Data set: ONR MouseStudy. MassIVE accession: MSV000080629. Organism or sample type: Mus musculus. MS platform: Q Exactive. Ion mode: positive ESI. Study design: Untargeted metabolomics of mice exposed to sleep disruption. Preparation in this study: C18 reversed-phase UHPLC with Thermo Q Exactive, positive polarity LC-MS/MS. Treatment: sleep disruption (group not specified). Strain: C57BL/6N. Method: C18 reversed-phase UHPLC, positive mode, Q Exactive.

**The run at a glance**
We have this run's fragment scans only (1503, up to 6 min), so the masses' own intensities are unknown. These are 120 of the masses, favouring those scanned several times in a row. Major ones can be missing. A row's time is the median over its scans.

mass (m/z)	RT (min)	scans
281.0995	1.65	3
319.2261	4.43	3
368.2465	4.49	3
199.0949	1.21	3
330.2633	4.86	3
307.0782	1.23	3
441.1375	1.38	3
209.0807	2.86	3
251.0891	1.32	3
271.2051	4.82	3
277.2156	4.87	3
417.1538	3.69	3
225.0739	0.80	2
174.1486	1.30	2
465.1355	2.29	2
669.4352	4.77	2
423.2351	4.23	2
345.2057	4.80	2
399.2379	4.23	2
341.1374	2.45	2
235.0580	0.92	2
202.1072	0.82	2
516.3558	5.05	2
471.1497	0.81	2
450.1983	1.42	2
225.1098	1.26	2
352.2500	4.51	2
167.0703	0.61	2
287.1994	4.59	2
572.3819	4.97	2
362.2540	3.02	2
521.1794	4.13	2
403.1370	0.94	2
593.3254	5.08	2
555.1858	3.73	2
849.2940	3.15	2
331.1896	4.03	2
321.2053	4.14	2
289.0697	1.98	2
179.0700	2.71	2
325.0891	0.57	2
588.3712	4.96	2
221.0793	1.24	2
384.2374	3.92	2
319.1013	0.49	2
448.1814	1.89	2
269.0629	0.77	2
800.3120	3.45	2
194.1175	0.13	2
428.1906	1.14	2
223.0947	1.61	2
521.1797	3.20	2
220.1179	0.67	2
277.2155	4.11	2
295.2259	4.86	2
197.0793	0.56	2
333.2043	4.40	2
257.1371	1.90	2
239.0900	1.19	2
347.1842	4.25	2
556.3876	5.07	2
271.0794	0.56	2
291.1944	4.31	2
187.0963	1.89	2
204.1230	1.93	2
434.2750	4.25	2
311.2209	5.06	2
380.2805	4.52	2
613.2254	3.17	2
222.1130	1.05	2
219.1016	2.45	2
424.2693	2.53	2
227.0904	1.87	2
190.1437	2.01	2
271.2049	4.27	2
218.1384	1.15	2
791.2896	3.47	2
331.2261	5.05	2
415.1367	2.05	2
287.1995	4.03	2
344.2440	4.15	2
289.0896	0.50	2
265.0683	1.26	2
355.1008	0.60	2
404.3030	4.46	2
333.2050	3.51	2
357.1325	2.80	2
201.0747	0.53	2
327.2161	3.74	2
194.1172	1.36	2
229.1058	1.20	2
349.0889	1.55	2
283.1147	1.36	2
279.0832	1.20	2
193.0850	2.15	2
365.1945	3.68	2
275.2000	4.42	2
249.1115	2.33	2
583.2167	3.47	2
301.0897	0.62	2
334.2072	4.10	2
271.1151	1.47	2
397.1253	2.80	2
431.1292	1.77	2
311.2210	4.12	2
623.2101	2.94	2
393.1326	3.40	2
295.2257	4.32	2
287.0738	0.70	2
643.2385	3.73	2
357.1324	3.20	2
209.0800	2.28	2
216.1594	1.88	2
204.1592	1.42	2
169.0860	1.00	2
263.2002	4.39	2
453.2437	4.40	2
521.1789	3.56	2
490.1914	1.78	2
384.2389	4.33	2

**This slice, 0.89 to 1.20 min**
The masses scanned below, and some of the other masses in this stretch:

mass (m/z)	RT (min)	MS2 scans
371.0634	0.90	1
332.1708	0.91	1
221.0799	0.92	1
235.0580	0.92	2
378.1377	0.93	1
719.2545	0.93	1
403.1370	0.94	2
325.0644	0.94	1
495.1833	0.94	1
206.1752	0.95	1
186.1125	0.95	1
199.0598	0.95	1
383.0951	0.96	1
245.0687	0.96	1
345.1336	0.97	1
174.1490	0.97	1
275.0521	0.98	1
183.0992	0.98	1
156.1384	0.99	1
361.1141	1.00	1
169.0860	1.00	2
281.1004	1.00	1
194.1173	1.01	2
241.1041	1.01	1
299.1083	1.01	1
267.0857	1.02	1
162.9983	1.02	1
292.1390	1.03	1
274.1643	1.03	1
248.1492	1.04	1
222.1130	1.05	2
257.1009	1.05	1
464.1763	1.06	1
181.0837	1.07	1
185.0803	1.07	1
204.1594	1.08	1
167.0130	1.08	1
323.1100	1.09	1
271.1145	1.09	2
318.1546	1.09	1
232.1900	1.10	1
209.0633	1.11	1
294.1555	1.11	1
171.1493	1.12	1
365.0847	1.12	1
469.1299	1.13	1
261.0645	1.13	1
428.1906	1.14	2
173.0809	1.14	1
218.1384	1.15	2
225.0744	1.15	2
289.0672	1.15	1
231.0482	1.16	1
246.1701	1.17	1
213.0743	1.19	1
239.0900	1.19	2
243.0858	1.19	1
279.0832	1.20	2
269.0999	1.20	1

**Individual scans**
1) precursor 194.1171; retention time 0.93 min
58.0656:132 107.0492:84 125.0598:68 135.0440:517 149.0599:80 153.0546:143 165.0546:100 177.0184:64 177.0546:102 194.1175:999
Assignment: Likely formula C11H15NO2 ([M+H]+, ion C11H16NO2+). Estimated probability 0.81.
Fragment ions:
  58.0656 C3H8N+
  107.0492 C7H7O+
  125.0598 C7H9O2+
  135.0440 C8H7O2+
  149.0599 C9H9O2+
  194.1175 precursor

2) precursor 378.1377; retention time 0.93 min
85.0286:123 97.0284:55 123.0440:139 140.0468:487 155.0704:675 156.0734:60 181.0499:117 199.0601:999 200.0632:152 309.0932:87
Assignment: Glucosyringic acid, COc1cc(C(=O)O)cc(OC)c1OC1OC(CO)C(O)C(O)C1O or a close isomer (C15H20O10, [M+NH4]+). Estimated probability 0.94. Class: Tannins.
Structure candidates for C15H20O10 [M+NH4]+, most likely first:
  Glucosyringic acid, COc1cc(C(=O)O)cc(OC)c1OC1OC(CO)C(O)C(O)C1O: 0.40
  Benzoic acid + 1O, 2MeO, O-Hex, COc1cc(C(=O)OC2OC(CO)C(O)C(O)C2O)cc(OC)c1O: 0.12
  something else: 0.48
Fragment ions:
  85.0286 C4H5O2+
  97.0284 C5H5O2+
  123.0440 C7H7O2+
  140.0468 C7H8O3+•
  155.0704 C8H11O3+
  181.0499 C9H9O4+
  199.0601 C9H11O5+

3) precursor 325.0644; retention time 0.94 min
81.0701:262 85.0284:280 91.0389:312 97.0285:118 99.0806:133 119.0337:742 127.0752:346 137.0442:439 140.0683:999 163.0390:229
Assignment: By mass alone: 91.0389 C3H7O3+, 85.0284 C4H5O2+, 81.0701 C6H9+. Candidate ion formulas, none certain: C11H14N2NaO8+ 0.09. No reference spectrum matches.

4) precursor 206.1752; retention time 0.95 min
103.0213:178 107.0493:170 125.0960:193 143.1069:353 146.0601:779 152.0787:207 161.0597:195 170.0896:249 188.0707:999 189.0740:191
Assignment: Tentative composition C10H24NO3+. A better scan would help confirm this. Much of the strong signal is not assigned to this ion.

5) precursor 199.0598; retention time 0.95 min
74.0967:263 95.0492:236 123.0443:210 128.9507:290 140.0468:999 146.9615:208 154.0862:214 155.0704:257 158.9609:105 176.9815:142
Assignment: Tentatively Syringic acid, COc1cc(C(=O)O)cc(OC)c1O or a related isomer (C9H10O5, [M+H]+). Estimated probability 0.52. Class: Benzene and substituted derivatives.
Structure candidates for C9H10O5 [M+H]+, most likely first:
  Syringic acid, COc1cc(C(=O)O)cc(OC)c1O: 0.24
  3-Hydroxy-4,5-dimethoxybenzoic acid, COc1cc(C(=O)O)cc(O)c1OC: 0.18
  something else: 0.58
Fragment ions:
  95.0492 C6H7O+
  123.0443 C7H7O2+
  140.0468 C7H8O3+•
  155.0704 C8H11O3+

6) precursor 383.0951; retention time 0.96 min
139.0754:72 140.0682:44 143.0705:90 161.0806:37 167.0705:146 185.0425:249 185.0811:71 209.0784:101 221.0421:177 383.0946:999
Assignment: Elutes with scan 2, and the two masses fit one molecule, C15H20O10, as [M+NH4]+ there and [M+Na]+ here. The ion is then C15H20NaO10+.
Structure candidates for C15H20O10 [M+Na]+, most likely first:
  Glucosyringic acid, COc1cc(C(=O)O)cc(OC)c1OC1OC(CO)C(O)C(O)C1O: 0.07
  COc1cc(C(=O)OC2C(O)C(O)C(O)C(O)C2O)cc(OC)c1O: 0.04
  Benzoic acid + 1O, 2MeO, O-Hex, COc1cc(C(=O)OC2OC(CO)C(O)C(O)C2O)cc(OC)c1O: 0.04
  COc1cc(C(=O)O)cc(CO)c1OC1OC(CO)C(O)C(O)C1O: 0.03
  something else: 0.82
Fragment ions:
  139.0754 C8H11O2+
  143.0705 C7H11O3+
  161.0806 C7H13O4+
  167.0705 C9H11O3+
  185.0425 C6H10NaO5+
  185.0811 C9H13O4+
  209.0784 C9H14NaO4+
  221.0421 C9H10NaO5+
  383.0946 precursor

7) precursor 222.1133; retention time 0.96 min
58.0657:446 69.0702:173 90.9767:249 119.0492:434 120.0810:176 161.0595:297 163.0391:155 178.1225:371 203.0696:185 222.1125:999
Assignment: Tentative composition C12H16NO3+. A better scan would help confirm this. Estimated probability 0.84.
Fragment ions:
  58.0657 C3H8N+
  69.0702 C5H9+
  119.0492 C8H7O+
  120.0810 C8H10N+
  161.0595 C10H9O2+
  163.0391 C9H7O3+
  178.1225 C11H16NO+
  222.1125 precursor

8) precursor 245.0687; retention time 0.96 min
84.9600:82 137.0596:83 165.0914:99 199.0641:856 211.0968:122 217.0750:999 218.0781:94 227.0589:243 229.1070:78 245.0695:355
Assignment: Likely metal adduct ion. A better scan would help confirm this. Estimated probability 0.83.

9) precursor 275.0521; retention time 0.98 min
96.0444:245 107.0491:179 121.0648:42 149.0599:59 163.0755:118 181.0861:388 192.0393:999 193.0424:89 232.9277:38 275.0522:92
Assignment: Tentative composition C12H12NaO6+. Another ion of the same compound would help confirm this. Estimated probability 0.53.
Fragment ions:
  107.0491 C7H7O+
  121.0648 C8H9O+
  149.0599 C9H9O2+
  163.0755 C10H11O2+
  192.0393 C8H9NaO4+•
  275.0522 precursor

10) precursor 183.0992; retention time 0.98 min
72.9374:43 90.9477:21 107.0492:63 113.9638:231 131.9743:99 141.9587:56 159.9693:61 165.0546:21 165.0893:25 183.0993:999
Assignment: Tentative composition C6H11N6O+. The call may need more than this one scan.

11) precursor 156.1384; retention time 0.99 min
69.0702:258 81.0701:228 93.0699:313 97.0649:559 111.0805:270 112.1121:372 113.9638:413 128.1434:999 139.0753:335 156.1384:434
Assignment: Likely formula C9H17NO ([M+H]+, ion C9H18NO+). Estimated probability 0.80.
Fragment ions:
  69.0702 C5H9+
  81.0701 C6H9+
  93.0699 C7H9+
  97.0649 C6H9O+
  111.0805 C7H11O+
  112.1121 C7H14N+
  128.1434 C8H18N+
  156.1384 precursor

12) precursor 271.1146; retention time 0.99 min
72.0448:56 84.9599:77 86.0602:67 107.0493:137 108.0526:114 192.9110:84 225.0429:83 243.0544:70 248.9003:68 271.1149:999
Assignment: Likely inorganic or metal-containing ion. A better scan would help confirm this. Estimated probability 0.78.

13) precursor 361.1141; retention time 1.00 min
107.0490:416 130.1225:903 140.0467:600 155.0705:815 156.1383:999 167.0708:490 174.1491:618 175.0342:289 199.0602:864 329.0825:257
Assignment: Likely formula C15H20O10 ([M+H]+, ion C15H21O10+). A better scan would help confirm this. Estimated probability 0.81.
Structure candidates for C15H20O10 [M+H]+, most likely first:
  Benzoic acid + 1O, 2MeO, O-Hex, COc1cc(C(=O)OC2OC(CO)C(O)C(O)C2O)cc(OC)c1O: 0.24
  Glucosyringic acid, COc1cc(C(=O)O)cc(OC)c1OC1OC(CO)C(O)C(O)C1O: 0.11
  something else: 0.65
Fragment ions:
  107.0490 C7H7O+
  140.0467 C7H8O3+•
  155.0705 C8H11O3+
  167.0708 C9H11O3+
  199.0602 C9H11O5+

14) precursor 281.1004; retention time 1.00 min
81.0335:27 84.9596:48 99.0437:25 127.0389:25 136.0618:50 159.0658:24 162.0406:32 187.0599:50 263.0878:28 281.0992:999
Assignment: Tentatively 3-hydroxy-2-(7H-purin-6-ylcarbamoylamino)butanoic acid, CC(O)C(NC(=O)Nc1ncnc2nc[nH]c12)C(=O)O (C10H12N6O4, [M+H]+). A better scan would help confirm this. Estimated probability 0.56.
Structure candidates for C10H12N6O4 [M+H]+, most likely first:
  3-hydroxy-2-(7H-purin-6-ylcarbamoylamino)butanoic acid, CC(O)C(NC(=O)Nc1ncnc2nc[nH]c12)C(=O)O: 0.56
  something else: 0.44
Fragment ions:
  81.0335 C5H5O+
  99.0437 C5H7O2+
  127.0389 C6H7O3+
  136.0618 C5H6N5+
  162.0406 C6H4N5O+
  187.0599 C6H9N3O4+•
  263.0878 C10H11N6O3+
  281.0992 precursor

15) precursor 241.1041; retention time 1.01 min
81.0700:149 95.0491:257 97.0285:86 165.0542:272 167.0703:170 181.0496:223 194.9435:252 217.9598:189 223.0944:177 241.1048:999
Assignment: Precursor loses H2O to 223.0944. By mass alone: 81.0700 C6H9+. No confident formula. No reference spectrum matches.

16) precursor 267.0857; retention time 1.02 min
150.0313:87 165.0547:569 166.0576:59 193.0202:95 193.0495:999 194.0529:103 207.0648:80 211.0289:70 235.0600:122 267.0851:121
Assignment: Tentative composition C13H15O6+. Estimated probability 0.73.
Fragment ions:
  165.0547 C9H9O3+
  193.0495 C10H9O4+
  207.0648 C11H11O4+
  235.0600 C12H11O5+
  267.0851 precursor

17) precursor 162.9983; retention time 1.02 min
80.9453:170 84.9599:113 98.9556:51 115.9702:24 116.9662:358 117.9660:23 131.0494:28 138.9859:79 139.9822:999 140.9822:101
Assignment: Likely inorganic or metal-containing ion. Estimated probability 0.80.

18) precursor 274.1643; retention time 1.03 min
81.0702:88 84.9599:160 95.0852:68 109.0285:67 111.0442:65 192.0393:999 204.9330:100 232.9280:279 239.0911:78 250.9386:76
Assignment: By mass alone: 95.0852 C7H11+, 81.0702 C6H9+. No confident formula. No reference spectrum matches.

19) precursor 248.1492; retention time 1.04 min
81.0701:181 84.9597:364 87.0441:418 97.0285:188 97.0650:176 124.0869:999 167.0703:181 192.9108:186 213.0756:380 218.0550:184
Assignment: Tentative composition C11H22NO5+. A better scan would help confirm this. Estimated probability 0.79.
Fragment ions:
  81.0701 C6H9+
  87.0441 C4H7O2+
  97.0285 C5H5O2+
  97.0650 C6H9O+
  167.0703 C9H11O3+

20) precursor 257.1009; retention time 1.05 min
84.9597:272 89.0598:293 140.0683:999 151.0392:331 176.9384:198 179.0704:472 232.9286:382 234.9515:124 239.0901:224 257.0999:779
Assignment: Tentative composition C12H17O6+. Another ion of the same compound would help confirm this.

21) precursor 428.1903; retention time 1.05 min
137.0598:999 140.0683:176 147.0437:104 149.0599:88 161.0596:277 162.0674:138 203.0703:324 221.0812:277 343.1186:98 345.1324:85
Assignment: Likely formula C20H26O9 ([M+NH4]+, ion C20H30NO9+). Estimated probability 0.98.
Structure candidates for C20H26O9 [M+NH4]+, most likely first:
  COc1cc(C(O)C(CO)Oc2ccc(C(O)C(O)CO)cc2OC)ccc1O: 0.49
  something else: 0.51
Fragment ions:
  137.0598 C8H9O2+
  147.0437 C9H7O2+
  149.0599 C9H9O2+
  161.0596 C10H9O2+
  162.0674 C10H10O2+•
  203.0703 C12H11O3+
  221.0812 C12H13O4+
  343.1186 C19H19O6+
  345.1324 C19H21O6+

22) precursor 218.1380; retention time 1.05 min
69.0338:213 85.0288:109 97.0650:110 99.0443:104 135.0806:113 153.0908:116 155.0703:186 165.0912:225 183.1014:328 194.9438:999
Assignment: Tentative composition C10H20NO4+. Estimated probability 0.83.
Fragment ions:
  69.0338 C4H5O+
  85.0288 C4H5O2+
  97.0650 C6H9O+
  99.0443 C5H7O2+
  135.0806 C9H11O+
  153.0908 C9H13O2+
  155.0703 C8H11O3+
  165.0912 C10H13O2+
  183.1014 C10H15O3+

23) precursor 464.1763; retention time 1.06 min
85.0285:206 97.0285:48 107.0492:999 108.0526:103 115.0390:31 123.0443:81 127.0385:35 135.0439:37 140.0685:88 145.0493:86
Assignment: Tentative composition C19H30NO12+. Estimated probability 0.51.
Fragment ions:
  85.0285 C4H5O2+
  97.0285 C5H5O2+
  107.0492 C7H7O+
  123.0443 C7H7O2+
  145.0493 C6H9O4+

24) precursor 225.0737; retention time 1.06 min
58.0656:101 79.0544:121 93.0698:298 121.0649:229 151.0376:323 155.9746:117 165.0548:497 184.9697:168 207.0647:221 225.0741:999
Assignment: Tentative composition C11H13O5+. A better scan would help confirm this. Estimated probability 0.85.
Structure candidates for C11H12O5 [M+H]+, most likely first:
  Elenolide, CC=C(C=O)C1CC(=O)OC=C1C(=O)OC: 0.11
  COC(=O)C1=C(C(=O)OC)C2CC1C1OC21: 0.05
  COC(=O)C1=COC2OCC3C4OC4C1C23: 0.03
  something else: 0.81
Fragment ions:
  79.0544 C6H7+
  93.0698 C7H9+
  121.0649 C8H9O+
  165.0548 C9H9O3+
  207.0647 C11H11O4+
  225.0741 precursor

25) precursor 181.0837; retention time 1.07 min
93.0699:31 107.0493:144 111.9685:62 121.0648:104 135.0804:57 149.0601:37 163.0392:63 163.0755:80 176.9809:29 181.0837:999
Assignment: Tentative composition C8H14NaO3+.

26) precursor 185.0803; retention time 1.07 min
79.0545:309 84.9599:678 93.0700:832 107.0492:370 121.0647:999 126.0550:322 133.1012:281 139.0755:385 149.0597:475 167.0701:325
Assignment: Composition C9H13O4+; not identified further. Estimated probability 0.99.
Fragment ions:
  79.0545 C6H7+
  93.0700 C7H9+
  107.0492 C7H7O+
  121.0647 C8H9O+
  139.0755 C8H11O2+
  149.0597 C9H9O2+
  167.0701 C9H11O3+

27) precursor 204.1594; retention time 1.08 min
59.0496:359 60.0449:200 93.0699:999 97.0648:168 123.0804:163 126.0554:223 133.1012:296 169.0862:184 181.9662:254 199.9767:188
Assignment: Likely formula C10H18O3 ([M+NH4]+, ion C10H22NO3+). Estimated probability 0.76.
Fragment ions:
  59.0496 C3H7O+
  93.0699 C7H9+
  97.0648 C6H9O+
  123.0804 C8H11O+
  133.1012 C10H13+

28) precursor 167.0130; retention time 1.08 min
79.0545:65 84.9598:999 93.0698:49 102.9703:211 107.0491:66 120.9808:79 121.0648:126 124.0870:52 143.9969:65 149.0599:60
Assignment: Reads as calcium adduct ion (CaC5H7N2O2+). Estimated probability 0.83.

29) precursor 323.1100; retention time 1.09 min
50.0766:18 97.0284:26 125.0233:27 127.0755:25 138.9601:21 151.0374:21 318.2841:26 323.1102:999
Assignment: Tentatively Salidroside, OCC1OC(OCCc2ccc(O)cc2)C(O)C(O)C1O or a related isomer (C14H20O7, [M+Na]+). Another ion of the same compound would help confirm this. Estimated probability 0.64.
Fragment ions:
  97.0284 C5H5O2+
  125.0233 C6H5O3+
  127.0755 C7H11O2+
  151.0374 C6H8NaO3+
  323.1102 precursor

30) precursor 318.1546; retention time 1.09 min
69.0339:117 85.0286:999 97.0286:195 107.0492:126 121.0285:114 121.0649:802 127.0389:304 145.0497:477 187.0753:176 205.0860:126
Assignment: Elutes with scan 29, and the two masses fit one molecule, C14H20O7, as [M+Na]+ there and [M+NH4]+ here. Tentatively Salidroside, OCC1OC(OCCc2ccc(O)cc2)C(O)C(O)C1O or a related isomer (C14H20O7, [M+NH4]+). Estimated probability 0.68. Class: Organooxygen compounds.
Fragment ions:
  69.0339 C4H5O+
  85.0286 C4H5O2+
  97.0286 C5H5O2+
  107.0492 C7H7O+
  121.0285 C7H5O2+
  121.0649 C8H9O+
  127.0389 C6H7O3+
  145.0497 C6H9O4+
  187.0753 C12H11O2+
  205.0860 C12H13O3+

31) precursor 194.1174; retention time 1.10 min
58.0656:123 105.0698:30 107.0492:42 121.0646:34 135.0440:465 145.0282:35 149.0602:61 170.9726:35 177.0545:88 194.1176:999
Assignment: Likely formula C11H15NO2 ([M+H]+, ion C11H16NO2+). Estimated probability 0.89.
Fragment ions:
  58.0656 C3H8N+
  105.0698 C8H9+
  107.0492 C7H7O+
  121.0646 C8H9O+
  135.0440 C8H7O2+
  149.0602 C9H9O2+
  194.1176 precursor

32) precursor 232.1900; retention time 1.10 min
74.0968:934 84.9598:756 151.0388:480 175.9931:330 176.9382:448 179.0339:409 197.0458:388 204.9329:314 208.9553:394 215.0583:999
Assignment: Tentative composition C12H26NO3+. A better scan would help confirm this. Much of the strong signal is not assigned to this ion.

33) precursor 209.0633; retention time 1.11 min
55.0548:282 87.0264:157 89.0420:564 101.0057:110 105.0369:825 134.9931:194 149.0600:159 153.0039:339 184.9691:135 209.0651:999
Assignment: Possibly a dimer of the ion at 105.0369. By mass alone: 55.0548 C4H7+. No confident formula. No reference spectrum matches.

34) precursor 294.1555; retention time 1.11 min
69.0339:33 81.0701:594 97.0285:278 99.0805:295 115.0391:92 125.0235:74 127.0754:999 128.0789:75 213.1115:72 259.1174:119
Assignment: Tentative composition C12H24NO7+. The call may need more than this one scan. Estimated probability 0.60.
Structure candidates for C12H20O7 [M+NH4]+, most likely first:
  Triethyl citrate, CCOC(=O)CC(O)(CC(=O)OCC)C(=O)OCC: 0.47
  something else: 0.53
Fragment ions:
  81.0701 C6H9+
  97.0285 C5H5O2+
  99.0805 C6H11O+
  115.0391 C5H7O3+
  125.0235 C6H5O3+
  127.0754 C7H11O2+
  213.1115 C11H17O4+
  259.1174 C12H19O6+

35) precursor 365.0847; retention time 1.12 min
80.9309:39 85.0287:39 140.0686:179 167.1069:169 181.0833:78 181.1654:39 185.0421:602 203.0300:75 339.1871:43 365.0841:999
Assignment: Tentatively Caffeic acid hexoside, O=C(C=Cc1ccc(O)c(O)c1)OC1OC(CO)C(O)C(O)C1O or a related isomer (C15H18O9, [M+Na]+). Estimated probability 0.54.
Structure candidates for C15H18O9 [M+Na]+, most likely first:
  Caffeic acid hexoside, O=C(C=Cc1ccc(O)c(O)c1)OC1OC(CO)C(O)C(O)C1O: 0.12
  Glucocaffeic acid, O=C(O)C=Cc1ccc(OC2OC(CO)C(O)C(O)C2O)c(O)c1: 0.06
  Caffeic acid 3-glucoside, O=C(O)C=Cc1ccc(O)c(OC2OC(CO)C(O)C(O)C2O)c1: 0.04
  O=C(O)C(=Cc1ccc(O)cc1)OC1OC(CO)C(O)C(O)C1O: 0.04
  something else: 0.74
Fragment ions:
  85.0287 C4H5O2+
  167.1069 C10H15O2+
  181.0833 C8H14NaO3+
  185.0421 C6H10NaO5+
  203.0300 C9H8NaO4+
  365.0841 precursor

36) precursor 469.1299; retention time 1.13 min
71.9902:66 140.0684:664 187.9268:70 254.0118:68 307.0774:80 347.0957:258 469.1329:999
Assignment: Tentative composition C19H26NaO12+. Another ion of the same compound would help confirm this.

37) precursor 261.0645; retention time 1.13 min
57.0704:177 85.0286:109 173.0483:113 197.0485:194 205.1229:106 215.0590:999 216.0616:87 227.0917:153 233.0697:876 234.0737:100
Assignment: Likely metal adduct ion. Estimated probability 0.52.

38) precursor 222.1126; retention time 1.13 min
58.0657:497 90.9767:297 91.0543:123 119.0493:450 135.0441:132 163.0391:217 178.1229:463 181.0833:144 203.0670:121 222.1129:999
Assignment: Tentative composition C12H16NO3+. Estimated probability 0.74.
Fragment ions:
  58.0657 C3H8N+
  91.0543 C7H7+
  119.0493 C8H7O+
  135.0441 C8H7O2+
  163.0391 C9H7O3+
  178.1229 C11H16NO+
  222.1129 precursor

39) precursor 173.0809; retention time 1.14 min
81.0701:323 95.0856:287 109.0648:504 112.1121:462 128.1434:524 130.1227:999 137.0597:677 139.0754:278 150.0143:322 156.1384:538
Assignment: Likely formula C8H12O4 ([M+H]+, ion C8H13O4+). Much of the strong signal is not assigned to this ion.

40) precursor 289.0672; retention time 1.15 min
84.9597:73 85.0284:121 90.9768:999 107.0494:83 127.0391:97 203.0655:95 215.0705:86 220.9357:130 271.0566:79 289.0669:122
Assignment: Tentative composition C13H14NaO6+. Another ion of the same compound would help confirm this. Much of the strong signal is not assigned to this ion.

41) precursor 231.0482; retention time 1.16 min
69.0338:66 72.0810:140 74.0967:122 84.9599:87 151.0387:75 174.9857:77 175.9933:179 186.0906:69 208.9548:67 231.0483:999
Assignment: Tentative composition C9H11O7+. The call may need more than this one scan.

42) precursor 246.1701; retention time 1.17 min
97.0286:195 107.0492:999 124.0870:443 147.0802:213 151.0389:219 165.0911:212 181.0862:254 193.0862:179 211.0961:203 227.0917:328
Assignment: Tentative composition C12H24NO4+.

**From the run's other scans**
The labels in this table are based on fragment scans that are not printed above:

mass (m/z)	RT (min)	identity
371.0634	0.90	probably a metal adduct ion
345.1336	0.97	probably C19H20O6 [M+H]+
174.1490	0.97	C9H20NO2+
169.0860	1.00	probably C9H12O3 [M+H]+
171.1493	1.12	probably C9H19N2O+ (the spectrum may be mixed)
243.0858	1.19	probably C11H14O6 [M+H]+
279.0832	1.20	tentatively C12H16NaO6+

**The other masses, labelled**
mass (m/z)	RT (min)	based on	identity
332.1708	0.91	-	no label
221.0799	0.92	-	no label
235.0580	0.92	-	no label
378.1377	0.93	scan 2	Glucosyringic acid or an isomer, C15H20O10 [M+NH4]+
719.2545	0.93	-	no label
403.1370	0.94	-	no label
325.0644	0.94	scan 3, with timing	probably [M+2Na-H]+ of the molecule that gives 281.1004 (C10H12N6O4)
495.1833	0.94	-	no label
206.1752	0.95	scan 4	tentatively C10H24NO3+ (the spectrum may be mixed)
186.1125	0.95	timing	probably [M+NH4]+ of the molecule that gives 169.0860 (C9H12O3)
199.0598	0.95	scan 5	tentatively Syringic acid or an isomer, C9H10O5 [M+H]+
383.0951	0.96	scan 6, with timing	probably [M+Na]+ of the molecule that gives 378.1377 (Glucosyringic acid or an isomer)
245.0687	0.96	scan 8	probably a metal adduct ion
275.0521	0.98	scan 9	tentatively C12H12NaO6+
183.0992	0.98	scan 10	tentatively C6H11N6O+
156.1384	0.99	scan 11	probably C9H17NO [M+H]+
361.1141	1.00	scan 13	probably C15H20O10 [M+H]+
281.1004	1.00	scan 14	tentatively 3-hydroxy-2-(7H-purin-6-ylcarbamoylamino)butanoic acid, C10H12N6O4 [M+H]+
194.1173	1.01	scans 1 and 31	probably C11H15NO2 [M+H]+
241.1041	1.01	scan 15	no label
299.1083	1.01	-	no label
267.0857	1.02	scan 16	tentatively C13H15O6+
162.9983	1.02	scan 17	probably an inorganic or metal-containing ion
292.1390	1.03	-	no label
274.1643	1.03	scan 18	no label
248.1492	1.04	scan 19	tentatively C11H22NO5+
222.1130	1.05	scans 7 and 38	tentatively C12H16NO3+
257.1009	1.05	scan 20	tentatively C12H17O6+
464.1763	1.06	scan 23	tentatively C19H30NO12+
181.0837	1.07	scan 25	tentatively C8H14NaO3+
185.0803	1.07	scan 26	C9H13O4+
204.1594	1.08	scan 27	probably C10H18O3 [M+NH4]+
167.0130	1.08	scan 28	probably a calcium adduct ion
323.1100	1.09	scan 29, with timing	probably [M+Na]+ of the molecule that gives 318.1546 (tentatively Salidroside or an isomer)
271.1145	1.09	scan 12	probably an inorganic or metal-containing ion
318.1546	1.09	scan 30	tentatively Salidroside or an isomer, C14H20O7 [M+NH4]+
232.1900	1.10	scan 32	tentatively C12H26NO3+ (the spectrum may be mixed)
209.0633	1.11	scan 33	no label
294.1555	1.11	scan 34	tentatively C12H24NO7+
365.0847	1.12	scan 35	tentatively Caffeic acid hexoside or an isomer, C15H18O9 [M+Na]+
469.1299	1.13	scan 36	tentatively C19H26NaO12+
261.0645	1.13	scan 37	probably a metal adduct ion
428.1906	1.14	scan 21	probably C20H26O9 [M+NH4]+
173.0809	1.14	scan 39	probably C8H12O4 [M+H]+ (the spectrum may be mixed)
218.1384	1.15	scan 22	tentatively C10H20NO4+
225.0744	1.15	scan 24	tentatively C11H13O5+
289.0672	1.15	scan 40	tentatively C13H14NaO6+ (the spectrum may be mixed)
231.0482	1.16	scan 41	tentatively C9H11O7+
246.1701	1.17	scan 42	tentatively C12H24NO4+
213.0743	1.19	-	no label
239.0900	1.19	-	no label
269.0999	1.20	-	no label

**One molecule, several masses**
- At 0.93 min, 2 masses probably come from one molecule, Glucosyringic acid or an isomer (C15H20O10): 378.1377 [M+NH4]+ and 383.0951 [M+Na]+.
- At 1.00 min, 2 masses probably come from one molecule, C9H12O3: 169.0860 [M+H]+ and 186.1125 [M+NH4]+.
- At 1.00 min, 2 masses probably come from one molecule, tentatively 3-hydroxy-2-(7H-purin-6-ylcarbamoylamino)butanoic acid (C10H12N6O4): 281.1004 [M+H]+ and 325.0644 [M+2Na-H]+.
- At 1.09 min, 2 masses probably come from one molecule, tentatively Salidroside or an isomer (C14H20O7): 318.1546 [M+NH4]+ and 323.1100 [M+Na]+.